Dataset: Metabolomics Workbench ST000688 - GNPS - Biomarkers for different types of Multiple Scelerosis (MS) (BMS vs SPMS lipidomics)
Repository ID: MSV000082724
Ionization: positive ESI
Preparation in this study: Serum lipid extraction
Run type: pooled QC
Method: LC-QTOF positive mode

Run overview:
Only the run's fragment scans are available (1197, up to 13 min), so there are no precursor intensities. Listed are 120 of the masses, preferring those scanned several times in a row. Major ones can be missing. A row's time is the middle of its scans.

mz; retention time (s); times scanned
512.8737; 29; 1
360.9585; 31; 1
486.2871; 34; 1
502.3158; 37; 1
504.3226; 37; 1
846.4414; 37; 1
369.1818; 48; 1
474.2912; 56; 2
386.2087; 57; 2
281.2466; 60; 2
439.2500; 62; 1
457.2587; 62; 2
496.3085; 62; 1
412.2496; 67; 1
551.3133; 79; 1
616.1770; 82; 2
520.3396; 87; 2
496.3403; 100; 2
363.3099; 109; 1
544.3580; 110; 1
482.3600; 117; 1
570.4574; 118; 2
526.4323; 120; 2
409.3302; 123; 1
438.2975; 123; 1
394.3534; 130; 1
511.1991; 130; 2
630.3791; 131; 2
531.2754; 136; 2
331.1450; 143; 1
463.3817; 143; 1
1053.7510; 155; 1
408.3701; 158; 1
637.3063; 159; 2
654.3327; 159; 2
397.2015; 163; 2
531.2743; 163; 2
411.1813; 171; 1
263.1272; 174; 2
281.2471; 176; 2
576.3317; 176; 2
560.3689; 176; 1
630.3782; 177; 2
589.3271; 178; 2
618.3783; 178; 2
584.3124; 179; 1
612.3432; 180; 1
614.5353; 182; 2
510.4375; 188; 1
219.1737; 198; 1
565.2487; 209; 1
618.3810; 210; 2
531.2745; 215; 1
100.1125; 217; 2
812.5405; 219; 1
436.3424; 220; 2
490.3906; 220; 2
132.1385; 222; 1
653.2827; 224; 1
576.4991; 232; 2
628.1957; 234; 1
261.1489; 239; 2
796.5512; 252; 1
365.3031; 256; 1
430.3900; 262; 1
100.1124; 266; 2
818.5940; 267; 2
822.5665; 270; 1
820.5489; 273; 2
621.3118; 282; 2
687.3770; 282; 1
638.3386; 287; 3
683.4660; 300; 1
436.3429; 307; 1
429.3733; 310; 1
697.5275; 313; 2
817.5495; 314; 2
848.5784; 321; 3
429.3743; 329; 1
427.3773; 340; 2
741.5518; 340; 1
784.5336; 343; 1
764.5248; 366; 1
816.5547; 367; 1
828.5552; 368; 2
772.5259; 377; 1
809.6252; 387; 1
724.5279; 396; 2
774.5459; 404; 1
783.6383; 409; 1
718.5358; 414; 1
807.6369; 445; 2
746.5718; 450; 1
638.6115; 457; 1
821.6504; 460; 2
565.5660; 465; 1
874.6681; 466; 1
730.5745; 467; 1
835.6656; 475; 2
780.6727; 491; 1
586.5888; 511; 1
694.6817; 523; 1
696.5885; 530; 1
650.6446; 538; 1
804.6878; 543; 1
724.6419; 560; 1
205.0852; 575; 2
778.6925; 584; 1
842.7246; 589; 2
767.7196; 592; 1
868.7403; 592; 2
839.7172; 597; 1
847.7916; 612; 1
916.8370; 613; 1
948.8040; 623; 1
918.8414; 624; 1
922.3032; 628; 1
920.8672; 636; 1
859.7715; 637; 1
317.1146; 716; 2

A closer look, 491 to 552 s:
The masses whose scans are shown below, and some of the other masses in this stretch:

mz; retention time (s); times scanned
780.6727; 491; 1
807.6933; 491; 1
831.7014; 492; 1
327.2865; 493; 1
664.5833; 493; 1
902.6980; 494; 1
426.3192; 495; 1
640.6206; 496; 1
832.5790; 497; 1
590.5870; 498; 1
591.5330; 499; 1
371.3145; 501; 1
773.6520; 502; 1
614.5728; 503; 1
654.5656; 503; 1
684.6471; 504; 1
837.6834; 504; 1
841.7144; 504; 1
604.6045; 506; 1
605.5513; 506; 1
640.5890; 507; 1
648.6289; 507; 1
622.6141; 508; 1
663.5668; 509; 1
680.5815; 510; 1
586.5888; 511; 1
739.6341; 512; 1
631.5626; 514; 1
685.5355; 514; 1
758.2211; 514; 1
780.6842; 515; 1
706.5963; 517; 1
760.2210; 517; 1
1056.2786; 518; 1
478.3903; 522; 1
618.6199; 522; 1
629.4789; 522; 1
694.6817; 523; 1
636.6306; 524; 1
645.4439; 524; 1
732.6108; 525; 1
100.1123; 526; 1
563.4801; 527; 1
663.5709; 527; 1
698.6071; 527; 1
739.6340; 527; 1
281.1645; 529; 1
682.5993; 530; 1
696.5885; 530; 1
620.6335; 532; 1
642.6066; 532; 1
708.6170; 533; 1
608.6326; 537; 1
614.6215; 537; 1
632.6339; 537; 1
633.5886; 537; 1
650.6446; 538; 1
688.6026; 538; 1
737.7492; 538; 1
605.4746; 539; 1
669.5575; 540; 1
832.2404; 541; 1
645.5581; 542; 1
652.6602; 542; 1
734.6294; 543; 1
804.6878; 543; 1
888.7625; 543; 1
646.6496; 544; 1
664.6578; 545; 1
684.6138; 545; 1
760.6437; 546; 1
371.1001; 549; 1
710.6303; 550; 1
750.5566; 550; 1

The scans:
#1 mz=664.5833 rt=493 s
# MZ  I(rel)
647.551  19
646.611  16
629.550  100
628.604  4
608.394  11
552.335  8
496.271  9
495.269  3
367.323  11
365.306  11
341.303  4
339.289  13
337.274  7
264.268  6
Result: Best ion formula, uncertain: C41H78NO5+.
Peaks: m/z 629.550 C41H73O4+ loss of H2O + NH3; m/z 367.323 C23H43O3+; m/z 365.306 C23H41O3+; m/z 339.289 C21H39O3+; m/z 337.274 C21H37O3+; m/z 264.268 C18H34N+

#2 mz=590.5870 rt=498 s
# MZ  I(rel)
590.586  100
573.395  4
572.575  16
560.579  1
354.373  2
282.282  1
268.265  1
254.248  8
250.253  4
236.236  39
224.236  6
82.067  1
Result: The ion is C39H76NO2+. Estimated probability 0.99. Likely class: Sphingolipids.
Peaks: m/z 590.586 C39H76NO2+ (precursor); m/z 572.575 C39H74NO+ loss of H2O; m/z 354.373 C23H48NO+; m/z 254.248 C16H32NO+; m/z 250.253 C17H32N+; m/z 236.236 C16H30N+; m/z 224.236 C15H30N+

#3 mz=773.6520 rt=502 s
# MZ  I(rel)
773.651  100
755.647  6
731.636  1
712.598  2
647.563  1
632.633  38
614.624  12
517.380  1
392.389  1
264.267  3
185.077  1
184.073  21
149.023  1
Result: The ion is C44H90N2O6P+. Estimated probability 1.00. Likely class: Organic phosphoric acids and derivatives.
Peaks: m/z 773.651 C44H90N2O6P+ (precursor); m/z 755.647 C44H88N2O5P+ loss of H2O; m/z 712.598 C42H83NO5P+ loss of C2H7NO; m/z 632.633 C42H82NO2+; m/z 614.624 C42H80NO+; m/z 264.267 C18H34N+; m/z 184.073 C5H15NO4P+

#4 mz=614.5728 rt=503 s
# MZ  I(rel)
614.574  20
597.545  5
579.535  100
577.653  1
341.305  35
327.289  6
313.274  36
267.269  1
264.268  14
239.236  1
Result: Level 3: DG 16:0_18:0 | C37H72O5 | [M+NH4]+.
Peaks: m/z 614.574 C37H76NO5+ (precursor); m/z 597.545 C37H73O5+ loss of NH3; m/z 579.535 C37H71O4+ loss of H2O + NH3; m/z 341.305 C21H41O3+; m/z 327.289 C20H39O3+; m/z 313.274 C19H37O3+; m/z 264.268 C18H34N+

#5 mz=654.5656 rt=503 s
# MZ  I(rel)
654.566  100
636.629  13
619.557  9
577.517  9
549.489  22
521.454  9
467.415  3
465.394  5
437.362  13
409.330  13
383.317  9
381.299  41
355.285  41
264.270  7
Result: The ion is C39H76NO6+. Estimated probability 0.99. Likely class: Glycerolipids.
Peaks: m/z 654.566 C39H76NO6+ (precursor); m/z 619.557 C39H73NO4+•; m/z 577.517 C37H69O4+ loss of C2H7NO2; m/z 549.489 C35H65O4+; m/z 521.454 C33H61O4+; m/z 465.394 C29H53O4+; m/z 437.362 C27H49O4+; m/z 409.330 C25H45O4+; m/z 383.317 C23H43O4+; m/z 381.299 C23H41O4+; m/z 355.285 C21H39O4+; m/z 264.270 C18H34N+

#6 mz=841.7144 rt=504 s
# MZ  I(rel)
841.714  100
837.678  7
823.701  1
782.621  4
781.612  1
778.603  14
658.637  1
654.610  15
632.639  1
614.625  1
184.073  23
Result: SM 44:2;O2, C49H97N2O6P, [M+H]+; sphingomyelin by its class-specific fragments.
Peaks: m/z 841.714 C49H98N2O6P+ (precursor); m/z 823.701 C49H96N2O5P+ loss of H2O; m/z 184.073 C5H15NO4P+

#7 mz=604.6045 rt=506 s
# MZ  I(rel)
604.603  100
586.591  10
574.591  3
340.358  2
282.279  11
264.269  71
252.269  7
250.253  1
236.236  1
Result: The ion is C40H78NO2+. Estimated probability 1.00. Likely class: Sphingolipids.
Peaks: m/z 604.603 C40H78NO2+ (precursor); m/z 586.591 C40H76NO+ loss of H2O; m/z 574.591 C39H76NO+ loss of CH2O; m/z 282.279 C18H36NO+; m/z 264.269 C18H34N+; m/z 252.269 C17H34N+

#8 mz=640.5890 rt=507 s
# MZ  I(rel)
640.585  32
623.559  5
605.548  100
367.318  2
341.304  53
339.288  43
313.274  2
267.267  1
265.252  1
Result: DG 18:0_18:1, C39H74O5, [M+NH4]+; diacylglycerol by its class-specific fragments.
Peaks: m/z 640.585 C39H78NO5+ (precursor); m/z 623.559 C39H75O5+ loss of NH3; m/z 605.548 C39H73O4+ loss of H2O + NH3; m/z 341.304 C21H41O3+; m/z 339.288 C21H39O3+

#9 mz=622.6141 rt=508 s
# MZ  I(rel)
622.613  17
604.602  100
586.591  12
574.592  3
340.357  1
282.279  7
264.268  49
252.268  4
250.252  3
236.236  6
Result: Lipid: Cer 18:1;O2/22:0 (C40H79NO3, [M+H]+). Double-bond positions are not determined.
Peaks: m/z 622.613 C40H80NO3+ (precursor); m/z 604.602 C40H78NO2+ loss of H2O; m/z 586.591 C40H76NO+ loss of 2 H2O; m/z 282.279 C18H36NO+; m/z 264.268 C18H34N+; m/z 252.268 C17H34N+; m/z 236.236 C16H30N+

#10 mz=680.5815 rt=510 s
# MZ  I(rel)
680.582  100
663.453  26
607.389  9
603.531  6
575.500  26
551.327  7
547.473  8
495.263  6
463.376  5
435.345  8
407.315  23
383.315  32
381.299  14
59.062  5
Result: triacylglycerol; TG 38:2; C41H74O6; [M+NH4]+.
Peaks: m/z 680.582 C41H78NO6+ (precursor); m/z 603.531 C39H71O4+ loss of C2H7NO2; m/z 575.500 C37H67O4+; m/z 547.473 C35H63O4+; m/z 463.376 C29H51O4+; m/z 435.345 C27H47O4+; m/z 407.315 C25H43O4+; m/z 383.315 C23H43O4+; m/z 381.299 C23H41O4+

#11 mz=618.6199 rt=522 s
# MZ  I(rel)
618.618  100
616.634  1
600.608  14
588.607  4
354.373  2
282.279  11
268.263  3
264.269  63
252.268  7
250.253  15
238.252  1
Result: The ion is C41H80NO2+. Estimated probability 1.00.
Peaks: m/z 618.618 C41H80NO2+ (precursor); m/z 600.608 C41H78NO+ loss of H2O; m/z 588.607 C40H78NO+ loss of CH2O; m/z 282.279 C18H36NO+; m/z 268.263 C17H34NO+; m/z 264.269 C18H34N+; m/z 252.268 C17H34N+; m/z 250.253 C17H32N+

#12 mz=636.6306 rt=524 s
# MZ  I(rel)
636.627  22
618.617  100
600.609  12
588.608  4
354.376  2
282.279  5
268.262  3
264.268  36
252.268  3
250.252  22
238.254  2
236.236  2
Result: Cer 41:1;O2, C41H81NO3, [M+H]+; ceramide by its class-specific fragments.
Peaks: m/z 636.627 C41H82NO3+ (precursor); m/z 618.617 C41H80NO2+ loss of H2O; m/z 600.609 C41H78NO+ loss of 2 H2O; m/z 282.279 C18H36NO+; m/z 264.268 C18H34N+; m/z 250.252 C17H32N+

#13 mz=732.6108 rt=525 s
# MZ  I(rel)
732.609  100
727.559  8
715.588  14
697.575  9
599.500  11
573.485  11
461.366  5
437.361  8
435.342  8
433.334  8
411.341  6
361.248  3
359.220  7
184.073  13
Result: The ion is best explained as C45H82NO6+.
Peaks: m/z 732.609 C45H82NO6+ (precursor); m/z 715.588 C45H79O6+ loss of NH3; m/z 697.575 C45H77O5+ loss of H2O + NH3; m/z 599.500 C39H67O4+; m/z 573.485 C37H65O4+; m/z 461.366 C29H49O4+; m/z 437.361 C27H49O4+; m/z 359.220 C22H31O4+

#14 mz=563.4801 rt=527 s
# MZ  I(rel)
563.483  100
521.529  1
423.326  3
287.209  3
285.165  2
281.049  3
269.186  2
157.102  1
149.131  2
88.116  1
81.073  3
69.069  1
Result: Fragments with one fitting formula: 157.102 C12H13+, 69.069 C5H9+.

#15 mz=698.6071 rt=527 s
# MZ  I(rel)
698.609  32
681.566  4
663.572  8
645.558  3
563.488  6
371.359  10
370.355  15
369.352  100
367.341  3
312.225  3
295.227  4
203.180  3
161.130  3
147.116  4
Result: Ion C45H80NO4+, likely [M+NH4]+ of C45H76O4; structure open. Estimated probability 0.92. Likely class: Steroids and steroid derivatives.
Peaks: m/z 698.609 C45H80NO4+ (precursor); m/z 663.572 C45H75O3+ loss of H2O + NH3; m/z 369.352 C27H45+

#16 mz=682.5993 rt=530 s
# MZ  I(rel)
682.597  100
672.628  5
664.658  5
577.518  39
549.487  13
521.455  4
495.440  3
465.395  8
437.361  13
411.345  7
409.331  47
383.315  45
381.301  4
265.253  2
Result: Lipid: TG 38:1 (C41H76O6, [M+NH4]+). Sum composition; the individual chains are not resolved.
Peaks: m/z 682.597 C41H80NO6+ (precursor); m/z 577.518 C37H69O4+; m/z 549.487 C35H65O4+; m/z 521.455 C33H61O4+; m/z 495.440 C31H59O4+; m/z 465.395 C29H53O4+; m/z 437.361 C27H49O4+; m/z 411.345 C25H47O4+; m/z 409.331 C25H45O4+; m/z 383.315 C23H43O4+; m/z 381.301 C23H41O4+; m/z 265.253 C18H33O+

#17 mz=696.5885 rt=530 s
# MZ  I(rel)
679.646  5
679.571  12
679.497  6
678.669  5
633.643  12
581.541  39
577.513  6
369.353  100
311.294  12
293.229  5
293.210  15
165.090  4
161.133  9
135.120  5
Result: The ion is C45H78NO4+. Estimated probability 0.97. Likely class: Steroids and steroid derivatives.
Peaks: m/z 679.571 C45H75O4+ loss of NH3; m/z 369.353 C27H45+; m/z 311.294 C20H39O2+; m/z 293.210 C18H29O3+; m/z 161.133 C12H17+

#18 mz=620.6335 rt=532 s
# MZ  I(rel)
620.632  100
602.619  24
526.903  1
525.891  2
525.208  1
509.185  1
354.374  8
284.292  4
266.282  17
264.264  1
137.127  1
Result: The ion is C41H82NO2+. Estimated probability 1.00.
Peaks: m/z 620.632 C41H82NO2+ (precursor); m/z 602.619 C41H80NO+ loss of H2O; m/z 354.374 C23H48NO+; m/z 266.282 C18H36N+
Ranked candidates for C41H81NO2 [M+H]+: CCCCCCCCCCCCCC=CC(O)C(C)NC(=O)CCCCCCCCCCCCCCCCCCCCCC (in silico) 0.21; other 0.79

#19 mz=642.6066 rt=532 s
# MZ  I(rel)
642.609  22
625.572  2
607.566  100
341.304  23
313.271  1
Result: Best ion formula, uncertain: C39H80NO5+.
Peaks: m/z 642.609 C39H80NO5+ (precursor); m/z 607.566 C39H75O4+ loss of H2O + NH3; m/z 341.304 C21H41O3+

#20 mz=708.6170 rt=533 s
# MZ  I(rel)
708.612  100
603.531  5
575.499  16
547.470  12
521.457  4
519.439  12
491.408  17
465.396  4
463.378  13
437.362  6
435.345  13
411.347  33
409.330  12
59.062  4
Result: triacylglycerol; TG 40:2; C43H78O6; [M+NH4]+.
Peaks: m/z 708.612 C43H82NO6+ (precursor); m/z 603.531 C39H71O4+; m/z 575.499 C37H67O4+; m/z 547.470 C35H63O4+; m/z 521.457 C33H61O4+; m/z 519.439 C33H59O4+; m/z 491.408 C31H55O4+; m/z 465.396 C29H53O4+; m/z 463.378 C29H51O4+; m/z 437.362 C27H49O4+; m/z 435.345 C27H47O4+; m/z 411.347 C25H47O4+; m/z 409.330 C25H45O4+

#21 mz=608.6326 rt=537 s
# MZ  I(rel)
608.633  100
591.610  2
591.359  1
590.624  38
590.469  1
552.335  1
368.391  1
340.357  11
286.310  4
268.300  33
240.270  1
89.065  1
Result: Ion C40H82NO2+, likely [M+H]+ of C40H81NO2; structure open. Estimated probability 1.00.
Peaks: m/z 608.633 C40H82NO2+ (precursor); m/z 591.610 C40H79O2+ loss of NH3; m/z 590.624 C40H80NO+ loss of H2O; m/z 340.357 C22H46NO+; m/z 286.310 C18H40NO+; m/z 268.300 C18H38N+

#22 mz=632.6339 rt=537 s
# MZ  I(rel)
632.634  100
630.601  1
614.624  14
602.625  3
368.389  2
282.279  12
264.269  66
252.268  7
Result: The ion is C42H82NO2+. Estimated probability 1.00. Likely class: Sphingolipids.
Peaks: m/z 632.634 C42H82NO2+ (precursor); m/z 614.624 C42H80NO+ loss of H2O; m/z 602.625 C41H80NO+ loss of CH2O; m/z 282.279 C18H36NO+; m/z 264.269 C18H34N+; m/z 252.268 C17H34N+

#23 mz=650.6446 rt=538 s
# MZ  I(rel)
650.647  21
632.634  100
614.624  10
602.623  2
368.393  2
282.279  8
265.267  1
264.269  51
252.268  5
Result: Cer 18:1;O2/24:0, C42H83NO3, [M+H]+; ceramide by its class-specific fragments. Double-bond positions are not determined.
Peaks: m/z 650.647 C42H84NO3+ (precursor); m/z 632.634 C42H82NO2+ loss of H2O; m/z 614.624 C42H80NO+ loss of 2 H2O; m/z 282.279 C18H36NO+; m/z 264.269 C18H34N+; m/z 252.268 C17H34N+

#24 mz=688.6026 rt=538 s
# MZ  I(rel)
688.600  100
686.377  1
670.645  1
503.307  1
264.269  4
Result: Elutes with scan 23, and the two masses fit one molecule, C42H83NO3, as [M+H]+ there and [M+K]+ here. [M+K]+ of Cer 42:1;O2, C42H83NO3. Another ion of the same compound would help confirm this. Estimated probability 0.91.
Peaks: m/z 688.600 C42H83KNO3+ (precursor); m/z 264.269 C18H34N+

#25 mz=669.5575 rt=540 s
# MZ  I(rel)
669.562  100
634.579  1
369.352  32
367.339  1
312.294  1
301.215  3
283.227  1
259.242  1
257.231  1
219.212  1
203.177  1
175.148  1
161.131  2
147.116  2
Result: Ion C47H73O2+, likely [M+H]+ of C47H72O2; structure open. Estimated probability 0.75.
Peaks: m/z 669.562 C47H73O2+ (precursor); m/z 369.352 C27H45+; m/z 301.215 C20H29O2+; m/z 161.131 C12H17+; m/z 147.116 C11H15+
Ranked candidates for C47H72O2 [M+H]+: CC(C=CC1=C(C)CCCC1(C)C)=CC=CC(C)=CC(=O)OC1CCC2(C)C(=CCC3C2CCC2(C)C(C(C)CCCC(C)C)CCC32)C1 0.26; CC(C=CC1=C(C)CCCC1(C)C)=CC=CC(C)=CC(=O)OC1CCC2(C)C(=CCC3C4CC(C(C)CCCC(C)C)CC4(C)CCC32)C1 0.11; other 0.63

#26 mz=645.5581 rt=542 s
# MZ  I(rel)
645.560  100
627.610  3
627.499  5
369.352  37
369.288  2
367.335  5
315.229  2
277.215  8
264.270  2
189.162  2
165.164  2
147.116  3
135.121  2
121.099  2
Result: Tentatively the lipid CE 18:4 (C45H72O2, [M+H]+). Estimated probability 0.57.
Peaks: m/z 645.560 C45H73O2+ (precursor); m/z 369.352 C27H45+; m/z 367.335 C27H43+; m/z 277.215 C18H29O2+; m/z 165.164 C12H21+; m/z 147.116 C11H15+

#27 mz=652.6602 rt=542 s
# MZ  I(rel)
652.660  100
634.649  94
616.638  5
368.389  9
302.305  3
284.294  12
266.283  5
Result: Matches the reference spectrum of Cer 42:0;O2: C42H85NO3, ion [M+H]+. Class: ceramide.
Peaks: m/z 652.660 C42H86NO3+ (precursor); m/z 634.649 C42H84NO2+ loss of H2O; m/z 616.638 C42H82NO+ loss of 2 H2O; m/z 368.389 C24H50NO+; m/z 302.305 C18H40NO2+; m/z 284.294 C18H38NO+; m/z 266.283 C18H36N+

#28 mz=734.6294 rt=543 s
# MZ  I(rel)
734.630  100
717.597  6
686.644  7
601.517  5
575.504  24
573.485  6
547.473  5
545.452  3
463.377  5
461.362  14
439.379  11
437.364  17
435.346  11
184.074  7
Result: The ion is C45H84NO6+. Estimated probability 0.98. Likely class: Glycerolipids.
Peaks: m/z 734.630 C45H84NO6+ (precursor); m/z 717.597 C45H81O6+ loss of NH3; m/z 601.517 C39H69O4+; m/z 575.504 C37H67O4+; m/z 573.485 C37H65O4+; m/z 547.473 C35H63O4+; m/z 545.452 C35H61O4+; m/z 463.377 C29H51O4+; m/z 461.362 C29H49O4+; m/z 439.379 C27H51O4+; m/z 437.364 C27H49O4+; m/z 435.346 C27H47O4+

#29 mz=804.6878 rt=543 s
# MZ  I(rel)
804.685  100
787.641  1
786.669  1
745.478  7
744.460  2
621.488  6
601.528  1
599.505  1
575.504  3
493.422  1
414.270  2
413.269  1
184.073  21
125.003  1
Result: Lipid: PC O-38:0 (C46H94NO7P, [M+H]+). Sum composition; the individual chains are not resolved.
Peaks: m/z 804.685 C46H95NO7P+ (precursor); m/z 621.488 C34H70O7P+; m/z 184.073 C5H15NO4P+

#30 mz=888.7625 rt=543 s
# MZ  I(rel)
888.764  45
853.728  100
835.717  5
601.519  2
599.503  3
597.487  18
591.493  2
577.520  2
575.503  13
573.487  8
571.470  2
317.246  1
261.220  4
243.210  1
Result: Ion C55H102NO7+, likely [M+NH4]+ of C55H98O7; structure open. Estimated probability 0.99. Likely class: Glycerolipids.
Peaks: m/z 888.764 C55H102NO7+ (precursor); m/z 853.728 C55H97O6+ loss of H2O + NH3; m/z 835.717 C55H95O5+ loss of 2 H2O + NH3; m/z 575.503 C37H67O4+; m/z 573.487 C37H65O4+

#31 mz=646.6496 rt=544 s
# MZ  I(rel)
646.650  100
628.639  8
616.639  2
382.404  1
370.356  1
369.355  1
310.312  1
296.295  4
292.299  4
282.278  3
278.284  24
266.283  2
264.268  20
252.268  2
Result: The ion is C43H84NO2+. Estimated probability 0.99. Likely class: Sphingolipids.
Peaks: m/z 646.650 C43H84NO2+ (precursor); m/z 628.639 C43H82NO+ loss of H2O; m/z 616.639 C42H82NO+ loss of CH2O; m/z 296.295 C19H38NO+; m/z 292.299 C20H38N+; m/z 282.278 C18H36NO+; m/z 278.284 C19H36N+; m/z 266.283 C18H36N+; m/z 264.268 C18H34N+; m/z 252.268 C17H34N+

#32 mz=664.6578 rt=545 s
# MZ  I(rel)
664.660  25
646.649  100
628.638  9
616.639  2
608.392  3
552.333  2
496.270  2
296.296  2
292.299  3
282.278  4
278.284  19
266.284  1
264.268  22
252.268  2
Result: Ion C43H86NO3+, likely [M+H]+ of C43H85NO3; structure open. Estimated probability 0.99. Likely class: Sphingolipids.
Peaks: m/z 664.660 C43H86NO3+ (precursor); m/z 646.649 C43H84NO2+ loss of H2O; m/z 628.638 C43H82NO+ loss of 2 H2O; m/z 278.284 C19H36N+; m/z 264.268 C18H34N+

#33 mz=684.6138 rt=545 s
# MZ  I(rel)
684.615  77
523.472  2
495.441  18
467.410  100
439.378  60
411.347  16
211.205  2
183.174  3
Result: [M+NH4]+ of TG 38:0, C41H78O6 (rule-based lipid annotation).
Peaks: m/z 684.615 C41H82NO6+ (precursor); m/z 495.441 C31H59O4+; m/z 467.410 C29H55O4+; m/z 439.378 C27H51O4+; m/z 411.347 C25H47O4+

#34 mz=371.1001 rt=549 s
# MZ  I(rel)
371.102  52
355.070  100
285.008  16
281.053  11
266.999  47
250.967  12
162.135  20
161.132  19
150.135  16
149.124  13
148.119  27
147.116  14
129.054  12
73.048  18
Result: Not annotated.

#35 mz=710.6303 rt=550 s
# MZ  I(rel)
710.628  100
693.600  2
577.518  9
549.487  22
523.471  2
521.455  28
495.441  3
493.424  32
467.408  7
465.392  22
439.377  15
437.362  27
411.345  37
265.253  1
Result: Level 3: TG 40:1 | C43H80O6 | [M+NH4]+.
Peaks: m/z 710.628 C43H84NO6+ (precursor); m/z 693.600 C43H81O6+ loss of NH3; m/z 577.518 C37H69O4+; m/z 549.487 C35H65O4+; m/z 523.471 C33H63O4+; m/z 521.455 C33H61O4+; m/z 495.441 C31H59O4+; m/z 493.424 C31H57O4+; m/z 467.408 C29H55O4+; m/z 465.392 C29H53O4+; m/z 439.377 C27H51O4+; m/z 437.362 C27H49O4+; m/z 411.345 C25H47O4+

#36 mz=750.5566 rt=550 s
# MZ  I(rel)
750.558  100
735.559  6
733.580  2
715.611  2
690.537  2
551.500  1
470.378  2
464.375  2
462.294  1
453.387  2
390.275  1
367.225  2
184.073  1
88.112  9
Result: Precursor loses C2H4O2 to 690.537. Fragments with one fitting formula: 88.112 C5H14N+.

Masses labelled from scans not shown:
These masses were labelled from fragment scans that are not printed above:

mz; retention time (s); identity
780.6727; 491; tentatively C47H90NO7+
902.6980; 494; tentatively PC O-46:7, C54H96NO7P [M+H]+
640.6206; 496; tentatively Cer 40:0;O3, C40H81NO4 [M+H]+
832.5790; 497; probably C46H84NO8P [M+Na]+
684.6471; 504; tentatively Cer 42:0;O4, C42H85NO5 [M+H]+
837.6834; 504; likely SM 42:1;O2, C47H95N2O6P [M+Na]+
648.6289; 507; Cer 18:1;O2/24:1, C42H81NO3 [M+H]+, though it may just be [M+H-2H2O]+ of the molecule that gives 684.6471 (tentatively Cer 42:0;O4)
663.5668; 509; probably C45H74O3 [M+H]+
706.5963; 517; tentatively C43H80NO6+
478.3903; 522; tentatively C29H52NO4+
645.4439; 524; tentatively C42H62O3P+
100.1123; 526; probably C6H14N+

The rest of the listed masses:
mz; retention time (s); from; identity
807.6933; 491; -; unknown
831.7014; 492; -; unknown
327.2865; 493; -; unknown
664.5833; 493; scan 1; tentatively C41H78NO5+
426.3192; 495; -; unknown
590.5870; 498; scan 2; C39H76NO2+
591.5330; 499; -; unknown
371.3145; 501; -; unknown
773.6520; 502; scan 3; C44H90N2O6P+
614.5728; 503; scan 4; DG 16:0_18:0, C37H72O5 [M+NH4]+
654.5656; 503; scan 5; C39H76NO6+
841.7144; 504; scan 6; SM 44:2;O2, C49H97N2O6P [M+H]+
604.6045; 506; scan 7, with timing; probably [M+H-H2O]+ of the molecule that gives 622.6141 (Cer 18:1;O2/22:0)
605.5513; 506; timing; probably [M+H-H2O]+ of the molecule that gives 640.5890 (DG 18:0_18:1)
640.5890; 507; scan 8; DG 18:0_18:1, C39H74O5 [M+NH4]+
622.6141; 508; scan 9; Cer 18:1;O2/22:0, C40H79NO3 [M+H]+
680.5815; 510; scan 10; TG 38:2, C41H74O6 [M+NH4]+
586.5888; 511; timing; probably [M+H-2H2O]+ of the molecule that gives 622.6141 (Cer 18:1;O2/22:0)
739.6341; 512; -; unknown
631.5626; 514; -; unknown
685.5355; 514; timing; probably [M+Na]+ of the molecule that gives 680.5815 (TG 38:2)
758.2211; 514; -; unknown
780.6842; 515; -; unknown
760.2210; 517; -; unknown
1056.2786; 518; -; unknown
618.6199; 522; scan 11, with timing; probably [M+H-H2O]+ of the molecule that gives 636.6306 (Cer 41:1;O2)
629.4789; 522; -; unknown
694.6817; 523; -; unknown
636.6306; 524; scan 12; Cer 41:1;O2, C41H81NO3 [M+H]+
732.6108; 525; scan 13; C45H82NO6+
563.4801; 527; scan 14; unknown
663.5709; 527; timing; probably [M+H-H2O]+ of the molecule that gives 698.6071 (C45H76O4)
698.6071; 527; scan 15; probably C45H76O4 [M+NH4]+
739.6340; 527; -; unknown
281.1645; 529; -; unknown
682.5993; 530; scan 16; TG 38:1, C41H76O6 [M+NH4]+
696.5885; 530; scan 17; C45H78NO4+
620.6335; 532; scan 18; C41H82NO2+
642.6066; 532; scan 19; tentatively C39H80NO5+
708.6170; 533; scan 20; TG 40:2, C43H78O6 [M+NH4]+
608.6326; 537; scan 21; probably C40H81NO2 [M+H]+
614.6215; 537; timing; probably [M+H-2H2O]+ of the molecule that gives 650.6446 (Cer 18:1;O2/24:0)
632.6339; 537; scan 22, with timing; probably [M+H-H2O]+ of the molecule that gives 650.6446 (Cer 18:1;O2/24:0)
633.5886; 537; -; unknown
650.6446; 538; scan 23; Cer 18:1;O2/24:0, C42H83NO3 [M+H]+
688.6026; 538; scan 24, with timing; probably [M+K]+ of the molecule that gives 650.6446 (Cer 18:1;O2/24:0)
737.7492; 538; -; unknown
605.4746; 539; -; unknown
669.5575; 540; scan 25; probably C47H72O2 [M+H]+
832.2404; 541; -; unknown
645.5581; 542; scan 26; tentatively CE 18:4, C45H72O2 [M+H]+
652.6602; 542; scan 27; putatively Cer 42:0;O2, C42H85NO3 [M+H]+
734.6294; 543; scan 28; C45H84NO6+
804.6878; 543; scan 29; PC O-38:0, C46H94NO7P [M+H]+
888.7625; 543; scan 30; probably C55H98O7 [M+NH4]+
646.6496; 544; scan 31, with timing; probably [M+H-H2O]+ of the molecule that gives 664.6578 (C43H85NO3)
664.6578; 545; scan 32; probably C43H85NO3 [M+H]+
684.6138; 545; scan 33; TG 38:0, C41H78O6 [M+NH4]+
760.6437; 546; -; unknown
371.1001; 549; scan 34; unknown
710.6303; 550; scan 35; TG 40:1, C43H80O6 [M+NH4]+
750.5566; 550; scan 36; unknown

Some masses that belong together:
- At 507 s, 2 masses probably come from one molecule, DG 18:0_18:1 (C39H74O5): 640.5890 [M+NH4]+ and 605.5513 [M+H-H2O]+.
- At 508 s, 3 masses probably come from one molecule, Cer 18:1;O2/22:0 (C40H79NO3): 622.6141 [M+H]+, 604.6045 [M+H-H2O]+ and 586.5888 [M+H-2H2O]+.
- At 510 s, 2 masses probably come from one molecule, TG 38:2 (C41H74O6): 680.5815 [M+NH4]+ and 685.5355 [M+Na]+.
- At 524 s, 2 masses probably come from one molecule, Cer 41:1;O2 (C41H81NO3): 636.6306 [M+H]+ and 618.6199 [M+H-H2O]+.
- At 527 s, 2 masses probably come from one molecule, C45H76O4: 698.6071 [M+NH4]+ and 663.5709 [M+H-H2O]+.
- At 538 s, 4 masses probably come from one molecule, Cer 18:1;O2/24:0 (C42H83NO3): 650.6446 [M+H]+, 688.6026 [M+K]+, 632.6339 [M+H-H2O]+ and 614.6215 [M+H-2H2O]+.
- At 545 s, 2 masses probably come from one molecule, C43H85NO3: 664.6578 [M+H]+ and 646.6496 [M+H-H2O]+.